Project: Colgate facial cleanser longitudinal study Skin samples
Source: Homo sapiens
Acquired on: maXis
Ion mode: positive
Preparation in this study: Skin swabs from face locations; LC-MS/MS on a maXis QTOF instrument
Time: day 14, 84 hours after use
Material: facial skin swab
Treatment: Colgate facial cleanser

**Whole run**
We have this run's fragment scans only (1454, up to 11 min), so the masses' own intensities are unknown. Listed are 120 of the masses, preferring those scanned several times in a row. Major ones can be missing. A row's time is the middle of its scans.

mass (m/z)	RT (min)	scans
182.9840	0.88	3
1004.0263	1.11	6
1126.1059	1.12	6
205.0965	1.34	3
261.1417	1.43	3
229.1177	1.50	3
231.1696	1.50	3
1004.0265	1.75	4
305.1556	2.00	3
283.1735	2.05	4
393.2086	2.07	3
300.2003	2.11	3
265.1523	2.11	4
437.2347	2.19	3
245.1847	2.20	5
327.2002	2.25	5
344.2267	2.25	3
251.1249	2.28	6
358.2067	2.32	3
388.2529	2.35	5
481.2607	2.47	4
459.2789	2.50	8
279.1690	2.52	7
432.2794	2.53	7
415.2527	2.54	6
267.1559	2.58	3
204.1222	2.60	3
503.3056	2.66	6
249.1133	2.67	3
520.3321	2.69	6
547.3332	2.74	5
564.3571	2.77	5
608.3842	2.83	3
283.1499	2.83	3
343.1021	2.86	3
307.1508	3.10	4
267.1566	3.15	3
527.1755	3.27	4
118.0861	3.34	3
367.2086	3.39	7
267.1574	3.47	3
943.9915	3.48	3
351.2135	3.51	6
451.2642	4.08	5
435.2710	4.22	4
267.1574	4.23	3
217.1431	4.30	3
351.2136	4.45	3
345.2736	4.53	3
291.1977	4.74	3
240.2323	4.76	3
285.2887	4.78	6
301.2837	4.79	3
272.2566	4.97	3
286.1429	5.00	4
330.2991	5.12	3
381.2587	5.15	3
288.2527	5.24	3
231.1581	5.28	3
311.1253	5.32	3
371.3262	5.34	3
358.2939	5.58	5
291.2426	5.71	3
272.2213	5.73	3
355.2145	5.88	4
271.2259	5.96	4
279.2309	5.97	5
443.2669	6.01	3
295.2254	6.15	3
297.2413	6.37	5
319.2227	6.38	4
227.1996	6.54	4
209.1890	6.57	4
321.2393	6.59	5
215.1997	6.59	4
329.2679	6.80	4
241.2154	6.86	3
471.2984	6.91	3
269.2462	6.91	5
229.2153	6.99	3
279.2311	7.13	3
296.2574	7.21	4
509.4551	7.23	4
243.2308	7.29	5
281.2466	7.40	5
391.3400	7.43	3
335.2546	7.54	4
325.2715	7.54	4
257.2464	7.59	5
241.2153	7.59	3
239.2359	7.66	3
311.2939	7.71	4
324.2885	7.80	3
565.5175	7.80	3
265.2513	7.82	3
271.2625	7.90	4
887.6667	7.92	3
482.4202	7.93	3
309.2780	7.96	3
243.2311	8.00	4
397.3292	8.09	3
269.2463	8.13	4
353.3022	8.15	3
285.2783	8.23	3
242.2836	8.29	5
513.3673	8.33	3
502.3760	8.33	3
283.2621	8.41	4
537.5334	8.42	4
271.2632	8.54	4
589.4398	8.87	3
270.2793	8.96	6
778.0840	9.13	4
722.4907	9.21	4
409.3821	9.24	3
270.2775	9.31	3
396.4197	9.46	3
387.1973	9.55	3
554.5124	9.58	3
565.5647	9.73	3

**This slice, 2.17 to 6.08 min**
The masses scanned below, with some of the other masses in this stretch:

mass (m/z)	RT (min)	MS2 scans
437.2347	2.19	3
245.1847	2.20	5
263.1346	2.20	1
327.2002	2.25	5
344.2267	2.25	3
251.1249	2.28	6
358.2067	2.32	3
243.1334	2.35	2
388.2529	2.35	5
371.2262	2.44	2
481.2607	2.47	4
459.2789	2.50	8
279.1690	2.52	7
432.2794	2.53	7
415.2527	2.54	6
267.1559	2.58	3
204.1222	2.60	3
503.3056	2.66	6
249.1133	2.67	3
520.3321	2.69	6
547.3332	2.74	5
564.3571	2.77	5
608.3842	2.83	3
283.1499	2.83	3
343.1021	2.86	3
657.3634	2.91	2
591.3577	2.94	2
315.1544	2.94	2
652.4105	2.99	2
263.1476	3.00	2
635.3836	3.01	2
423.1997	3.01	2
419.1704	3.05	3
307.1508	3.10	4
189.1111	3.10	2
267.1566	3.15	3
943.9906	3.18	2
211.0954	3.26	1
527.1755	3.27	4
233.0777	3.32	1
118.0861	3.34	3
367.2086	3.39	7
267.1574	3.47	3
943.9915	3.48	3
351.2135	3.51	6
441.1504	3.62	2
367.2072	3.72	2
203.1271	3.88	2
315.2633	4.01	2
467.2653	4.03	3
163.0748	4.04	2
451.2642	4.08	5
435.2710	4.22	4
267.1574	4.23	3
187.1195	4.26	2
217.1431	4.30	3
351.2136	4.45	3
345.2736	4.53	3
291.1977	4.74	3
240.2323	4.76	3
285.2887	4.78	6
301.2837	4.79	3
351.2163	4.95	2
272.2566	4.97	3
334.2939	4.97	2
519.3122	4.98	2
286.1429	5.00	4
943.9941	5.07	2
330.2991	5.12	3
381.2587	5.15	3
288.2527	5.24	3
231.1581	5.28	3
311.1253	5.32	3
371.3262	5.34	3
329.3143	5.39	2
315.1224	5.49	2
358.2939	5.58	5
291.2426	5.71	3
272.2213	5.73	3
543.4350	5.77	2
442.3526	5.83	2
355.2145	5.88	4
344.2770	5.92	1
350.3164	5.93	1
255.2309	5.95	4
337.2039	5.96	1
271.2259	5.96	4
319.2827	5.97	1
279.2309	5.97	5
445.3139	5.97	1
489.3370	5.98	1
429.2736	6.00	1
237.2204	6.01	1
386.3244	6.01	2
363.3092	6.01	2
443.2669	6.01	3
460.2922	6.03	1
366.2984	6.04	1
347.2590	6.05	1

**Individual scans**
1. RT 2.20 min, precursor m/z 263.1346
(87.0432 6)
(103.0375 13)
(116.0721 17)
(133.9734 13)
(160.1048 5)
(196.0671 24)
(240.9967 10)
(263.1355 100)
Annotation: Small ions: 103.0375 C4H7O3+, 87.0432 C4H7O2+.

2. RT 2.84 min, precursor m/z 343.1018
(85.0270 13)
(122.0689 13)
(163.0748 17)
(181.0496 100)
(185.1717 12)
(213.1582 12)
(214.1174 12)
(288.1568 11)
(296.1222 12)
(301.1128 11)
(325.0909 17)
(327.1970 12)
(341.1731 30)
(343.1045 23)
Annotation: Ion formula probably C15H19O9+.
Peak formulas, by exact mass:
- 85.0270 = C4H5O2+
- 163.0748 = C10H11O2+ (C5H8O7 lost)
- 181.0496 = C9H9O4+ (C6H10O5 lost)
- 325.0909 = C15H17O8+ (H2O lost)
- 343.1045 = C15H19O9+ (precursor)

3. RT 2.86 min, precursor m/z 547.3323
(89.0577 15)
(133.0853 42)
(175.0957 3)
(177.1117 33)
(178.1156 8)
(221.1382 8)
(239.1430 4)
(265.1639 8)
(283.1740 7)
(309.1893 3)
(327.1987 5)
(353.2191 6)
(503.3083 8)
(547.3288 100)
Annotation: [M+H]+ of C24H50O13; best candidate, uncertain: dodecaethylene glycol, OCCOCCOCCOCCOCCOCCOCCOCCOCCOCCOCCOCCO.
Peak formulas, by exact mass:
- 133.0853 = C6H13O3+
- 175.0957 = C8H15O4+
- 177.1117 = C8H17O4+
- 221.1382 = C10H21O5+
- 239.1430 = C17H19O+
- 265.1639 = C12H25O6+
- 283.1740 = C12H27O7+
- 309.1893 = C14H29O7+
- 327.1987 = C14H31O8+
- 353.2191 = C16H33O8+ (C8H18O5 lost)
- 503.3083 = C22H47O12+ (C2H4O lost)
- 547.3288 = C24H51O13+ (precursor)
Structure candidates for C24H50O13 [M+H]+, most likely first:
- 0.68 dodecaethylene glycol, OCCOCCOCCOCCOCCOCCOCCOCCOCCOCCOCCOCCO
- 0.32 none of these

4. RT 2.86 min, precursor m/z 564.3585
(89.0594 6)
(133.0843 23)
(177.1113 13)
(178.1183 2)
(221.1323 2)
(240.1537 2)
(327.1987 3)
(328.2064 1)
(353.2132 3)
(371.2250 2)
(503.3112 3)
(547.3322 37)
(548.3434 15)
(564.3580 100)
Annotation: Elutes with scan 3, and together they fit one molecule, C24H50O13, as [M+H]+ there and [M+NH4]+ here. Likely dodecaethylene glycol, OCCOCCOCCOCCOCCOCCOCCOCCOCCOCCOCCOCCO (C24H50O13, [M+NH4]+). Likely class: Organooxygen compounds.
Peak formulas, by exact mass:
- 89.0594 = C4H9O2+ (*CCOCCO)
- 177.1113 = C8H17O4+ (*CCOCCOCCOCCO)
- 221.1323 = C17H17+
- 327.1987 = C14H31O8+ (*OCCOCCOCCOCCOCCOCCOCCO)
- 371.2250 = C16H35O9+ (*OCCOCCOCCOCCOCCOCCOCCOCCO)
- 547.3322 = C24H51O13+ (NH3 lost)
- 564.3580 = C24H54NO13+ (precursor)
Structure candidates for C24H50O13 [M+NH4]+, most likely first:
- 0.80 dodecaethylene glycol, OCCOCCOCCOCCOCCOCCOCCOCCOCCOCCOCCOCCO
- 0.20 none of these

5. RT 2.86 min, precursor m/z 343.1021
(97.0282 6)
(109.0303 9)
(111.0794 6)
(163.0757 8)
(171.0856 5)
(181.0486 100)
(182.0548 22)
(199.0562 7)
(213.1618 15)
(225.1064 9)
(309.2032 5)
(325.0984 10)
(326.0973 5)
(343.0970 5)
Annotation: Ion C15H19O9+, likely [M+H]+ of C15H18O9; structure open. A better scan would help confirm this.
Peak formulas, by exact mass:
- 97.0282 = C5H5O2+
- 111.0794 = C7H11O+
- 163.0757 = C10H11O2+ (C5H8O7 lost)
- 181.0486 = C9H9O4+ (C6H10O5 lost)

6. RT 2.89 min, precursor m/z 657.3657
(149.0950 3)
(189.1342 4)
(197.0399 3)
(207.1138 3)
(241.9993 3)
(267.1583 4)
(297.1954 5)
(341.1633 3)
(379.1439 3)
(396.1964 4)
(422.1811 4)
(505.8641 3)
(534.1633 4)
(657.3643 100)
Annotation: Ion formula probably C28H58NaO15+. This ion alone may not settle the call.

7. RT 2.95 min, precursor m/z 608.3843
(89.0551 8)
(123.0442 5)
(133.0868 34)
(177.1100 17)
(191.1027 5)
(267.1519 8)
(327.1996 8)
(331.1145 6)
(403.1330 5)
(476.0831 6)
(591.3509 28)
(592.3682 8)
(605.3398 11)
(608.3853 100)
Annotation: Ion formula probably C26H58NO14+. A better scan would help confirm this.

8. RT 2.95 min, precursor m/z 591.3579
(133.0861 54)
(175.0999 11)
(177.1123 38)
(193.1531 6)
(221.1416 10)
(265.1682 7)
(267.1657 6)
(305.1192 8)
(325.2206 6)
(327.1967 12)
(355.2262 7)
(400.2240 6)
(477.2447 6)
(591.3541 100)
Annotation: Likely HO-PEG13-OH, OCCOCCOCCOCCOCCOCCOCCOCCOCCOCCOCCOCCOCCO (C26H54O14, [M+H]+). Likely class: Organooxygen compounds. A better scan would help confirm this.
Peak formulas, by exact mass:
- 133.0861 = C6H13O3+ (*CCOCCOCCO)
- 177.1123 = C8H17O4+ (*CCOCCOCCOCCO)
- 325.2206 = C15H33O7+
- 591.3541 = C26H55O14+ (precursor)
Structure candidates for C26H54O14 [M+H]+, most likely first:
- 0.87 HO-PEG13-OH, OCCOCCOCCOCCOCCOCCOCCOCCOCCOCCOCCOCCOCCO
- 0.13 none of these

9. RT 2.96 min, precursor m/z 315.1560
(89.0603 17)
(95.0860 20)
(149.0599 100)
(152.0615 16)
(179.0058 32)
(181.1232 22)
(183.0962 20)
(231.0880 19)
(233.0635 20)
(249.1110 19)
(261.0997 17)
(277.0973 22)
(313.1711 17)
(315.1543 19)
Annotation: Ion formula probably C19H23O4+. A better scan would help confirm this. Some main peaks are unassigned, so the spectrum may be mixed.

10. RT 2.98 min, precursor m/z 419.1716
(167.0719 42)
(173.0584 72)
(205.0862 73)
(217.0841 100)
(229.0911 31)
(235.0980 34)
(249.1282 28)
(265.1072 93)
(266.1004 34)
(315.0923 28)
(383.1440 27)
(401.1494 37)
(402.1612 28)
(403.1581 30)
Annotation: [M+H]+ of C22H26O8; best candidate, uncertain: syringaresinol, COc1cc(C2OCC3C(c4cc(OC)c(O)c(OC)c4)OCC23)cc(OC)c1O.

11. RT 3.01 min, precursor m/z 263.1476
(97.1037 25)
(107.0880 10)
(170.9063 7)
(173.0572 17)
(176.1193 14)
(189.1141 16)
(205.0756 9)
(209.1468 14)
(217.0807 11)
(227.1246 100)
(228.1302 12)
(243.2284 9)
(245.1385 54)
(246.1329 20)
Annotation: Ion formula C12H23O6+; adduct and structure open. A better scan would help confirm this.

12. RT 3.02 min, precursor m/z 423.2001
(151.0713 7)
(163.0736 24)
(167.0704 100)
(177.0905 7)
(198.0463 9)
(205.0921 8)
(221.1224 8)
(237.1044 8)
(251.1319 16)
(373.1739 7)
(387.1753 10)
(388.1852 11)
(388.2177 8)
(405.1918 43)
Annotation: Ion C22H31O8+, likely [M+H]+ of C22H30O8; structure open.
Peak formulas, by exact mass:
- 167.0704 = C9H11O3+
- 177.0905 = C11H13O2+
- 405.1918 = C22H29O7+ (H2O lost)
Structure candidates for C22H30O8 [M+H]+, most likely first:
- 0.38 5,5'-Dimethoxysecoisolariciresinol, COc1cc(CC(CO)C(CO)Cc2cc(OC)c(O)c(OC)c2)cc(OC)c1O
- 0.06 1,4-bis(3,4,5-trimethoxyphenyl)butane-1,4-diol, COc1cc(C(O)CCC(O)c2cc(OC)c(OC)c(OC)c2)cc(OC)c1OC
- 0.56 none of these

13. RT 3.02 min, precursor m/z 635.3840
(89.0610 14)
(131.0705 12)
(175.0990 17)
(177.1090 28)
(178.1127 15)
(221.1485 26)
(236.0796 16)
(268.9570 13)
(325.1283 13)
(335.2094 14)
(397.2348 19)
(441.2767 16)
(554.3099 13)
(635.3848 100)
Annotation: Ion formula probably C28H59O15+. A better scan would help confirm this.

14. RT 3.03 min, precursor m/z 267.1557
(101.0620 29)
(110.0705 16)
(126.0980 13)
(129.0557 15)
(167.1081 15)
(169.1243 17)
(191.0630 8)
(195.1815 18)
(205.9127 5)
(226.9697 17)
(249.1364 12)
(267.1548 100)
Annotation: Ion formula probably C13H24NaO4+. A better scan would help confirm this.

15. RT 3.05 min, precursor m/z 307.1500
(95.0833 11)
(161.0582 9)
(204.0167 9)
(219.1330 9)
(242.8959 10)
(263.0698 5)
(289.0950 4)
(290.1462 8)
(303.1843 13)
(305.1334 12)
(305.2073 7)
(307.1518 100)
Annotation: Ion formula probably C15H24NaO5+. A better scan would help confirm this.

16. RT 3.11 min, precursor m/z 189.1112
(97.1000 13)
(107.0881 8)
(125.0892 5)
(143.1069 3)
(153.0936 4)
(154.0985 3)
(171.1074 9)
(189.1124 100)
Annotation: Ion formula C9H17O4+; adduct and structure open. A better scan would help confirm this.

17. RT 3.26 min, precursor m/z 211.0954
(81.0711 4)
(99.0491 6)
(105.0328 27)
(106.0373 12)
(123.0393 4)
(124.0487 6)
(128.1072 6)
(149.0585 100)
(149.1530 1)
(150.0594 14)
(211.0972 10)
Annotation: Likely 2-(2-Hydroxyethoxy)ethyl benzoate, O=C(OCCOCCO)c1ccccc1 (C11H14O4, [M+H]+). Likely class: Benzene and substituted derivatives. A better scan would help confirm this.
Peak formulas, by exact mass:
- 105.0328 = C7H5O+ benzoyl
- 149.0585 = C9H9O2+ (*CCOC(=O)c1ccccc1)
- 211.0972 = C11H15O4+ (precursor)
Structure candidates for C11H14O4 [M+H]+, most likely first:
- 0.76 2-(2-Hydroxyethoxy)ethyl benzoate, O=C(OCCOCCO)c1ccccc1
- 0.24 none of these

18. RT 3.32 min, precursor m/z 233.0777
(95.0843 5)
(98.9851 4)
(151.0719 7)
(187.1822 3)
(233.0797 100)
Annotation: Elutes with scan 17, and the two masses fit one molecule, C11H14O4, as [M+H]+ there and [M+Na]+ here. That would make the ion C11H14NaO4+.
Peak formulas, by exact mass:
- 151.0719 = C7H12NaO2+ (C4H2O2 lost)
- 233.0797 = C11H14NaO4+ (precursor)
Structure candidates for C11H14O4 [M+Na]+, most likely first:
- 0.48 COc1ccc(CCC(=O)O)cc1OC
- 0.06 methyl 2-(2,5-dimethoxyphenyl)acetate, COC(=O)Cc1cc(OC)ccc1OC
- 0.04 3,4-dimethoxybenzyl acetate, COc1ccc(COC(C)=O)cc1OC
- 0.42 none of these

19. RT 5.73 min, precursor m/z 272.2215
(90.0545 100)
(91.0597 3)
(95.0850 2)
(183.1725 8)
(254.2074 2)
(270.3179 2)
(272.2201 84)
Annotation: Ion formula C15H30NO3+; adduct and structure open. Likely class: Carboxylic acids and derivatives.
Peak formulas, by exact mass:
- 90.0545 = C3H8NO2+ (C12H22O lost)
- 183.1725 = C12H23O+ (C3H7NO2 lost)
- 272.2201 = C15H30NO3+ (precursor)

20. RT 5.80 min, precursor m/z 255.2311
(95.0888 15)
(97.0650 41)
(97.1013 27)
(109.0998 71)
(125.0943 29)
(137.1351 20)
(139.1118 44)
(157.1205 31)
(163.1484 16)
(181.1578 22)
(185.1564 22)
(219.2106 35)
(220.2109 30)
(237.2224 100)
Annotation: Ion formula C16H31O2+; adduct and structure open.
Peak formulas, by exact mass:
- 97.0650 = C6H9O+ (C10H22O lost)
- 97.1013 = C7H13+ (C9H18O2 lost)
- 109.0998 = C8H13+ (C8H18O2 lost)
- 139.1118 = C9H15O+ (C7H16O lost)
- 181.1578 = C12H21O+ (C4H10O lost)
- 219.2106 = C16H27+ (2 H2O lost)
- 237.2224 = C16H29O+ (H2O lost)

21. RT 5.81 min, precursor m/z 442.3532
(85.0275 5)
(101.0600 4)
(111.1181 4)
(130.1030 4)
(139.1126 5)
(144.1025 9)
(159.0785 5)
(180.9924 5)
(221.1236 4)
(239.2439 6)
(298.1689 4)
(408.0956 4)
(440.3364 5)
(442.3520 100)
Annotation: acylcarnitine; CAR 18:1;O; C25H47NO5; [M+H]+.
Peak formulas, by exact mass:
- 85.0275 = C4H5O2+
- 101.0600 = C5H9O2+
- 139.1126 = C9H15O+
- 144.1025 = C7H14NO2+
- 442.3520 = C25H48NO5+ (precursor)

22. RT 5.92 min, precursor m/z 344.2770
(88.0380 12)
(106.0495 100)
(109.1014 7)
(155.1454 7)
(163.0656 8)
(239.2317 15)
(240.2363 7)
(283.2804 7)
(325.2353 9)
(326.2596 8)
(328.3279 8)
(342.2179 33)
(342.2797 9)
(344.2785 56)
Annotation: Ion formula probably C19H38NO4+. Likely class: Carboxylic acids and derivatives.
Peak formulas, by exact mass:
- 88.0380 = C3H6NO2+
- 106.0495 = C3H8NO3+
- 109.1014 = C8H13+
- 344.2785 = C19H38NO4+ (precursor)

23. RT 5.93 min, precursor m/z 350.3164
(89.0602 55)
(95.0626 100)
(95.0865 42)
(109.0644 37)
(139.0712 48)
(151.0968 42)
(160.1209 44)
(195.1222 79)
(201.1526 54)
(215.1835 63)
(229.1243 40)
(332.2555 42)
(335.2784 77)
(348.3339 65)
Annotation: Small ions: 95.0865 C7H11+, 89.0602 C4H9O2+. Commonly read as 89.0602 (polyethylene glycol unit), though other structures fit.

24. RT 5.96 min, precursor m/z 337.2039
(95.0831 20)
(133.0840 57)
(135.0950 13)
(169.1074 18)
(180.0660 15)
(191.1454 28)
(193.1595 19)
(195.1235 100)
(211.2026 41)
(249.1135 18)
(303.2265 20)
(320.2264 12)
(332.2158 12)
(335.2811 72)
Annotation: Ion formula probably C16H33O5S+. A better scan would help confirm this. Some main peaks are unassigned, so the spectrum may be mixed.

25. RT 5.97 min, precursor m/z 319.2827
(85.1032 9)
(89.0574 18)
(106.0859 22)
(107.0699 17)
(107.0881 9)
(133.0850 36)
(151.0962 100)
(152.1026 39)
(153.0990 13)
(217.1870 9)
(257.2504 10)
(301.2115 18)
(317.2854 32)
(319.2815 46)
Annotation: Ion C18H39O4+, likely [M+H]+ of C18H38O4; structure open.
Peak formulas, by exact mass:
- 107.0699 = C4H11O3+
- 151.0962 = C6H15O4+ (C12H24 lost)
- 319.2815 = C18H39O4+ (precursor)
Structure candidates for C18H38O4 [M+H]+, most likely first:
- 0.18 Triethylene Glycol Monododecyl Ether, CCCCCCCCCCCCOCCOCCOCCO
- 0.82 none of these

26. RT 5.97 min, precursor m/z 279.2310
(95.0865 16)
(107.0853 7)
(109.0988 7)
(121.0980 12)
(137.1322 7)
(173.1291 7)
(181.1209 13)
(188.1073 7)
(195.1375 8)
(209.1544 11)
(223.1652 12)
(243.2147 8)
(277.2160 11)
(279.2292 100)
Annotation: Ion formula C18H31O2+; adduct and structure open.

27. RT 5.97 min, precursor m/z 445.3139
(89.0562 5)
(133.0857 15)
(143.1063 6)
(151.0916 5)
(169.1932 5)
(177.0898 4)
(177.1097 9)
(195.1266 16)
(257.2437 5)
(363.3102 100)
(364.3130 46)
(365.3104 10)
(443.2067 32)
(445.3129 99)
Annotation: Ion C22H46NaO7+, likely [M+Na]+ of C22H46O7; structure open. This ion alone may not settle the call.
Peak formulas, by exact mass:
- 133.0857 = C6H13O3+
- 143.1063 = C8H15O2+
- 363.3102 = C20H43O5+ (C2H3NaO2 lost)
- 445.3129 = C22H46NaO7+ (precursor)

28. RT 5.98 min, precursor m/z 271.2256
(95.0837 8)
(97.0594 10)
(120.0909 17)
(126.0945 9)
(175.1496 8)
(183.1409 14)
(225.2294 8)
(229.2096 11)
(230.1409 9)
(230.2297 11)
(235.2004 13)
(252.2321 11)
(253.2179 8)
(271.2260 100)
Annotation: Ion formula C16H31O3+; adduct and structure open. A better scan would help confirm this.

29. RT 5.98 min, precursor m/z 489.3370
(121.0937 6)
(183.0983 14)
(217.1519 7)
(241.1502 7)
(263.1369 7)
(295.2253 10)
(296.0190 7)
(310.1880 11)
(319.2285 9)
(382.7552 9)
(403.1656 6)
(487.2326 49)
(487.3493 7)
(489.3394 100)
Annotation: Ion formula probably C24H50NaO8+. This ion alone may not settle the call.

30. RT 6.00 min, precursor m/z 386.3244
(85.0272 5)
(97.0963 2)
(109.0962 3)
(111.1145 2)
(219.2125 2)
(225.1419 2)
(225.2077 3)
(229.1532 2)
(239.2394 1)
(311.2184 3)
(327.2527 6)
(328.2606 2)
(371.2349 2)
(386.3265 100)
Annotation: Ion formula probably C22H44NO4+. A better scan would help confirm this.

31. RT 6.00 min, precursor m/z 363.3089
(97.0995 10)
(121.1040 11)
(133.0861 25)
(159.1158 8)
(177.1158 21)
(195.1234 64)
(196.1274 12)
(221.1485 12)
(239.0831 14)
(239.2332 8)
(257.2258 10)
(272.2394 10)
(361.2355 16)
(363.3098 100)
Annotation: [M+H]+ of C20H42O5; probably 3,6,9,12-Tetraoxatetracosan-1-ol, CCCCCCCCCCCCOCCOCCOCCOCCO or a near isomer.

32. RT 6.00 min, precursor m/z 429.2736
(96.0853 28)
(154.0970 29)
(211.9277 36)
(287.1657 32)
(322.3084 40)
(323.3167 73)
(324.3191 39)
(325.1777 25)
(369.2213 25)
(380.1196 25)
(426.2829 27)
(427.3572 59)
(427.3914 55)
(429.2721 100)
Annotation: Not annotated.

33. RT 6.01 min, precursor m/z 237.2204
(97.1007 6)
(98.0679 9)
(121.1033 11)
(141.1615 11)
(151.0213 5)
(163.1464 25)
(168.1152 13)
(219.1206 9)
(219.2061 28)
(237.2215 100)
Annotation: Ion formula C16H29O+; adduct and structure open.

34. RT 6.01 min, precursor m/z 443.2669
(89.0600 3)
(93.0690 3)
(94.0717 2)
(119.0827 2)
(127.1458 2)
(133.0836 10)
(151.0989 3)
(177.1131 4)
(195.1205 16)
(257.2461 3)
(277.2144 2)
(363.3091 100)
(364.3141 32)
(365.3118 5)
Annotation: [M+H]+ of C20H42O8S; probably CCCCCCCCCCCCOCCOCCOCCOCCOS(=O)(=O)O or a near isomer.
Peak formulas, by exact mass:
- 195.1205 = C12H19S+
- 363.3091 = C20H43O5+ (SO3 lost)

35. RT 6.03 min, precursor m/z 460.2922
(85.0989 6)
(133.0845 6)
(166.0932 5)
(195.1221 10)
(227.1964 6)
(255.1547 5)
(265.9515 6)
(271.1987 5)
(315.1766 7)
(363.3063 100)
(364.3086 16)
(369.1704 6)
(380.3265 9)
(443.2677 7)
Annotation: Appears at about the same time as scan 34, and the two masses fit one molecule, C20H42O8S, as [M+H]+ there and [M+NH4]+ here. The ion is then C20H46NO8S+.

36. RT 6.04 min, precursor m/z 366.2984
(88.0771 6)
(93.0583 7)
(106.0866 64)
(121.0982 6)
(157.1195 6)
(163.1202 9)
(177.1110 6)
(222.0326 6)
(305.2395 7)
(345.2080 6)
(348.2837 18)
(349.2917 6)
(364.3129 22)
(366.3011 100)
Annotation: Likely the lipid FA 18:3 amide of diethanolamine (C22H39NO3, [M+H]+).
Peak formulas, by exact mass:
- 106.0866 = C4H12NO2+
- 366.3011 = C22H40NO3+ (precursor)

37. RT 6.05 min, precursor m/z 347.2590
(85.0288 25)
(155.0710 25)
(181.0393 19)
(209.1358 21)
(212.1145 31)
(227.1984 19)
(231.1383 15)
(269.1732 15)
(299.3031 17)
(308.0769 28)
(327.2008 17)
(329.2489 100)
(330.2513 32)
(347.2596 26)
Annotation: Ion formula probably C19H39O3S+. A better scan would help confirm this.

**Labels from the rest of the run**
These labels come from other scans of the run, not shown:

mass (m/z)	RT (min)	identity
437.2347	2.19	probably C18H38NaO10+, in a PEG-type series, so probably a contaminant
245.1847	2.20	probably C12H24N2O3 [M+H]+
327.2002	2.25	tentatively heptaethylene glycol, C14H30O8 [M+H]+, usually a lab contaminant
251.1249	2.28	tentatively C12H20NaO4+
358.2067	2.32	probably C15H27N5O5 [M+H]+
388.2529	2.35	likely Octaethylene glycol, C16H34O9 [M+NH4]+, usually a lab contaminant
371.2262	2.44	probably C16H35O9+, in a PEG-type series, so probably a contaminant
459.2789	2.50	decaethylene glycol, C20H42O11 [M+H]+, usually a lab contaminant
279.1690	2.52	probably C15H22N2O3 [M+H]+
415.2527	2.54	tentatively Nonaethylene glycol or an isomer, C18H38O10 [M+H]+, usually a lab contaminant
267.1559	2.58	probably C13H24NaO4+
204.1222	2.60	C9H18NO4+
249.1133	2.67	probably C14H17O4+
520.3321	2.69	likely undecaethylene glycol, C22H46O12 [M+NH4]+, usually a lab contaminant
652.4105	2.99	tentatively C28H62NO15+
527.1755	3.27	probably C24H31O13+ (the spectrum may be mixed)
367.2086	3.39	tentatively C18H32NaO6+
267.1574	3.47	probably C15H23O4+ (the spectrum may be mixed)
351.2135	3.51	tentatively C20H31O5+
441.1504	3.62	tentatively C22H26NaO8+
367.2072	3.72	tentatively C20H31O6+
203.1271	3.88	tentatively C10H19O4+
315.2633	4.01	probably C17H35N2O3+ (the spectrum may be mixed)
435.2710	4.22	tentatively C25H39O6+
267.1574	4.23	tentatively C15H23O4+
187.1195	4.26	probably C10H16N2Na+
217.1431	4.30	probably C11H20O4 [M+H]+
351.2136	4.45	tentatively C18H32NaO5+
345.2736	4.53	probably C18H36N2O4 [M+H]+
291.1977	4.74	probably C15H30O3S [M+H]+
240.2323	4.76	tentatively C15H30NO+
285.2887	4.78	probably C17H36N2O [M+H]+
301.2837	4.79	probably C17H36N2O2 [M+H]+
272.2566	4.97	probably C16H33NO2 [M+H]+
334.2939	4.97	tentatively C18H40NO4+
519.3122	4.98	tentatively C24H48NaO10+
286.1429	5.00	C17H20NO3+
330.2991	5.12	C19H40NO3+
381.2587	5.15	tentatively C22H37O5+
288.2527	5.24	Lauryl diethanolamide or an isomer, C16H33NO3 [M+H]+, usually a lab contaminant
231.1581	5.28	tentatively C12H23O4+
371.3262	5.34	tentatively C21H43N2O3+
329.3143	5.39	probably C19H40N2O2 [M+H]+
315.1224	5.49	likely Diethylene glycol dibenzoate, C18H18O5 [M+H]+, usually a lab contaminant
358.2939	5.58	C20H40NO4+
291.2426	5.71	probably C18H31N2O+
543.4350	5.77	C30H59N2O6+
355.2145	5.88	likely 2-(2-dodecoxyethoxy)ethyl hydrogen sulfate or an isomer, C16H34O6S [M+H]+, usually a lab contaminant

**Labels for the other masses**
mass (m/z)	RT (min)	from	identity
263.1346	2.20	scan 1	unknown
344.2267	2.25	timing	probably [M+NH4]+ of the molecule that gives 327.2002 (tentatively heptaethylene glycol), usually a lab contaminant
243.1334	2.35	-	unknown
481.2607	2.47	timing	probably [M+Na]+ of the molecule that gives 459.2789 (decaethylene glycol), usually a lab contaminant
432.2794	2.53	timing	probably [M+NH4]+ of the molecule that gives 415.2527 (tentatively Nonaethylene glycol or an isomer), usually a lab contaminant
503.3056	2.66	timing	probably [M+H]+ of the molecule that gives 520.3321 (likely undecaethylene glycol), usually a lab contaminant
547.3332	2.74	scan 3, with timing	probably [M+H]+ of the molecule that gives 564.3571 (likely dodecaethylene glycol), usually a lab contaminant
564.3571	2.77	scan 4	likely dodecaethylene glycol, C24H50O13 [M+NH4]+, usually a lab contaminant
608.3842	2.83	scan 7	tentatively C26H58NO14+
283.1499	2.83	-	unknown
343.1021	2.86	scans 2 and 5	probably C15H18O9 [M+H]+
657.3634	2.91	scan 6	tentatively C28H58NaO15+
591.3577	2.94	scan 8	likely HO-PEG13-OH, C26H54O14 [M+H]+, usually a lab contaminant
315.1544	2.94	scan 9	tentatively C19H23O4+ (the spectrum may be mixed)
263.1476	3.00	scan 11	probably C12H23O6+
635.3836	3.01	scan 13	tentatively C28H59O15+, in a PEG-type series, so probably a contaminant
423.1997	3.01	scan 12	probably C22H30O8 [M+H]+
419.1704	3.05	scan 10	tentatively syringaresinol, C22H26O8 [M+H]+
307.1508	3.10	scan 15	tentatively C15H24NaO5+
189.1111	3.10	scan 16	probably C9H17O4+
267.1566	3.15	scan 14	tentatively C13H24NaO4+
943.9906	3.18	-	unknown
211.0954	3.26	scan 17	likely 2-(2-Hydroxyethoxy)ethyl benzoate, C11H14O4 [M+H]+, usually a lab contaminant
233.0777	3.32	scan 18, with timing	probably [M+Na]+ of the molecule that gives 211.0954 (likely 2-(2-Hydroxyethoxy)ethyl benzoate), usually a lab contaminant
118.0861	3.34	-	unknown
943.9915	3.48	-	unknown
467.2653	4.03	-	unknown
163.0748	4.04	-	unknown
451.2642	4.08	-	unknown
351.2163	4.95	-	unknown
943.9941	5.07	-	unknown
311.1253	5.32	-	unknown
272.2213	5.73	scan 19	C15H30NO3+
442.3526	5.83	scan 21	CAR 18:1;O, C25H47NO5 [M+H]+
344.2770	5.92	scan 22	tentatively C19H38NO4+
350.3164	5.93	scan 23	unknown
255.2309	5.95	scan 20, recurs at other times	C16H31O2+ (perhaps background, or a peak's tail)
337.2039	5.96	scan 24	tentatively C16H33O5S+ (the spectrum may be mixed)
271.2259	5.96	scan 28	probably C16H31O3+
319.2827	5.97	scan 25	probably C18H38O4 [M+H]+
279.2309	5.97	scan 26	probably C18H31O2+
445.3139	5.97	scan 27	probably C22H46O7 [M+Na]+
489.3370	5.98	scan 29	tentatively C24H50NaO8+
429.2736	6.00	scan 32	unknown
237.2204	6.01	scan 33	probably C16H29O+
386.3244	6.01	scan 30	tentatively C22H44NO4+
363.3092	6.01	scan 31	likely 3,6,9,12-Tetraoxatetracosan-1-ol or an isomer, C20H42O5 [M+H]+, usually a lab contaminant
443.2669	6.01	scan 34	likely CCCCCCCCCCCCOCCOCCOCCOCCOS(=O)(=O)O or an isomer, C20H42O8S [M+H]+, usually a lab contaminant
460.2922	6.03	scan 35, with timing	probably [M+NH4]+ of the molecule that gives 443.2669 (likely CCCCCCCCCCCCOCCOCCOCCOCCOS(=O)(=O)O or an isomer), usually a lab contaminant
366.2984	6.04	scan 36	likely FA 18:3 amide of diethanolamine, C22H39NO3 [M+H]+, usually a lab contaminant
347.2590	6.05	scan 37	tentatively C19H39O3S+

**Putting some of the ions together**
- At 2.25 min, 2 masses probably come from one molecule, tentatively heptaethylene glycol (C14H30O8), usually a lab contaminant: 327.2002 [M+H]+ and 344.2267 [M+NH4]+.
- At 2.50 min, 2 masses probably come from one molecule, decaethylene glycol (C20H42O11), usually a lab contaminant: 459.2789 [M+H]+ and 481.2607 [M+Na]+.
- At 2.54 min, 2 masses probably come from one molecule, tentatively Nonaethylene glycol or an isomer (C18H38O10), usually a lab contaminant: 415.2527 [M+H]+ and 432.2794 [M+NH4]+.
- At 2.69 min, 2 masses probably come from one molecule, likely undecaethylene glycol (C22H46O12), usually a lab contaminant: 520.3321 [M+NH4]+ and 503.3056 [M+H]+.
- At 2.77 min, 2 masses probably come from one molecule, likely dodecaethylene glycol (C24H50O13), usually a lab contaminant: 564.3571 [M+NH4]+ and 547.3332 [M+H]+.
- At 3.26 min, 2 masses probably come from one molecule, likely 2-(2-Hydroxyethoxy)ethyl benzoate (C11H14O4), usually a lab contaminant: 211.0954 [M+H]+ and 233.0777 [M+Na]+.
- At 6.01 min, 2 masses probably come from one molecule, likely CCCCCCCCCCCCOCCOCCOCCOCCOS(=O)(=O)O or an isomer (C20H42O8S), usually a lab contaminant: 443.2669 [M+H]+ and 460.2922 [M+NH4]+.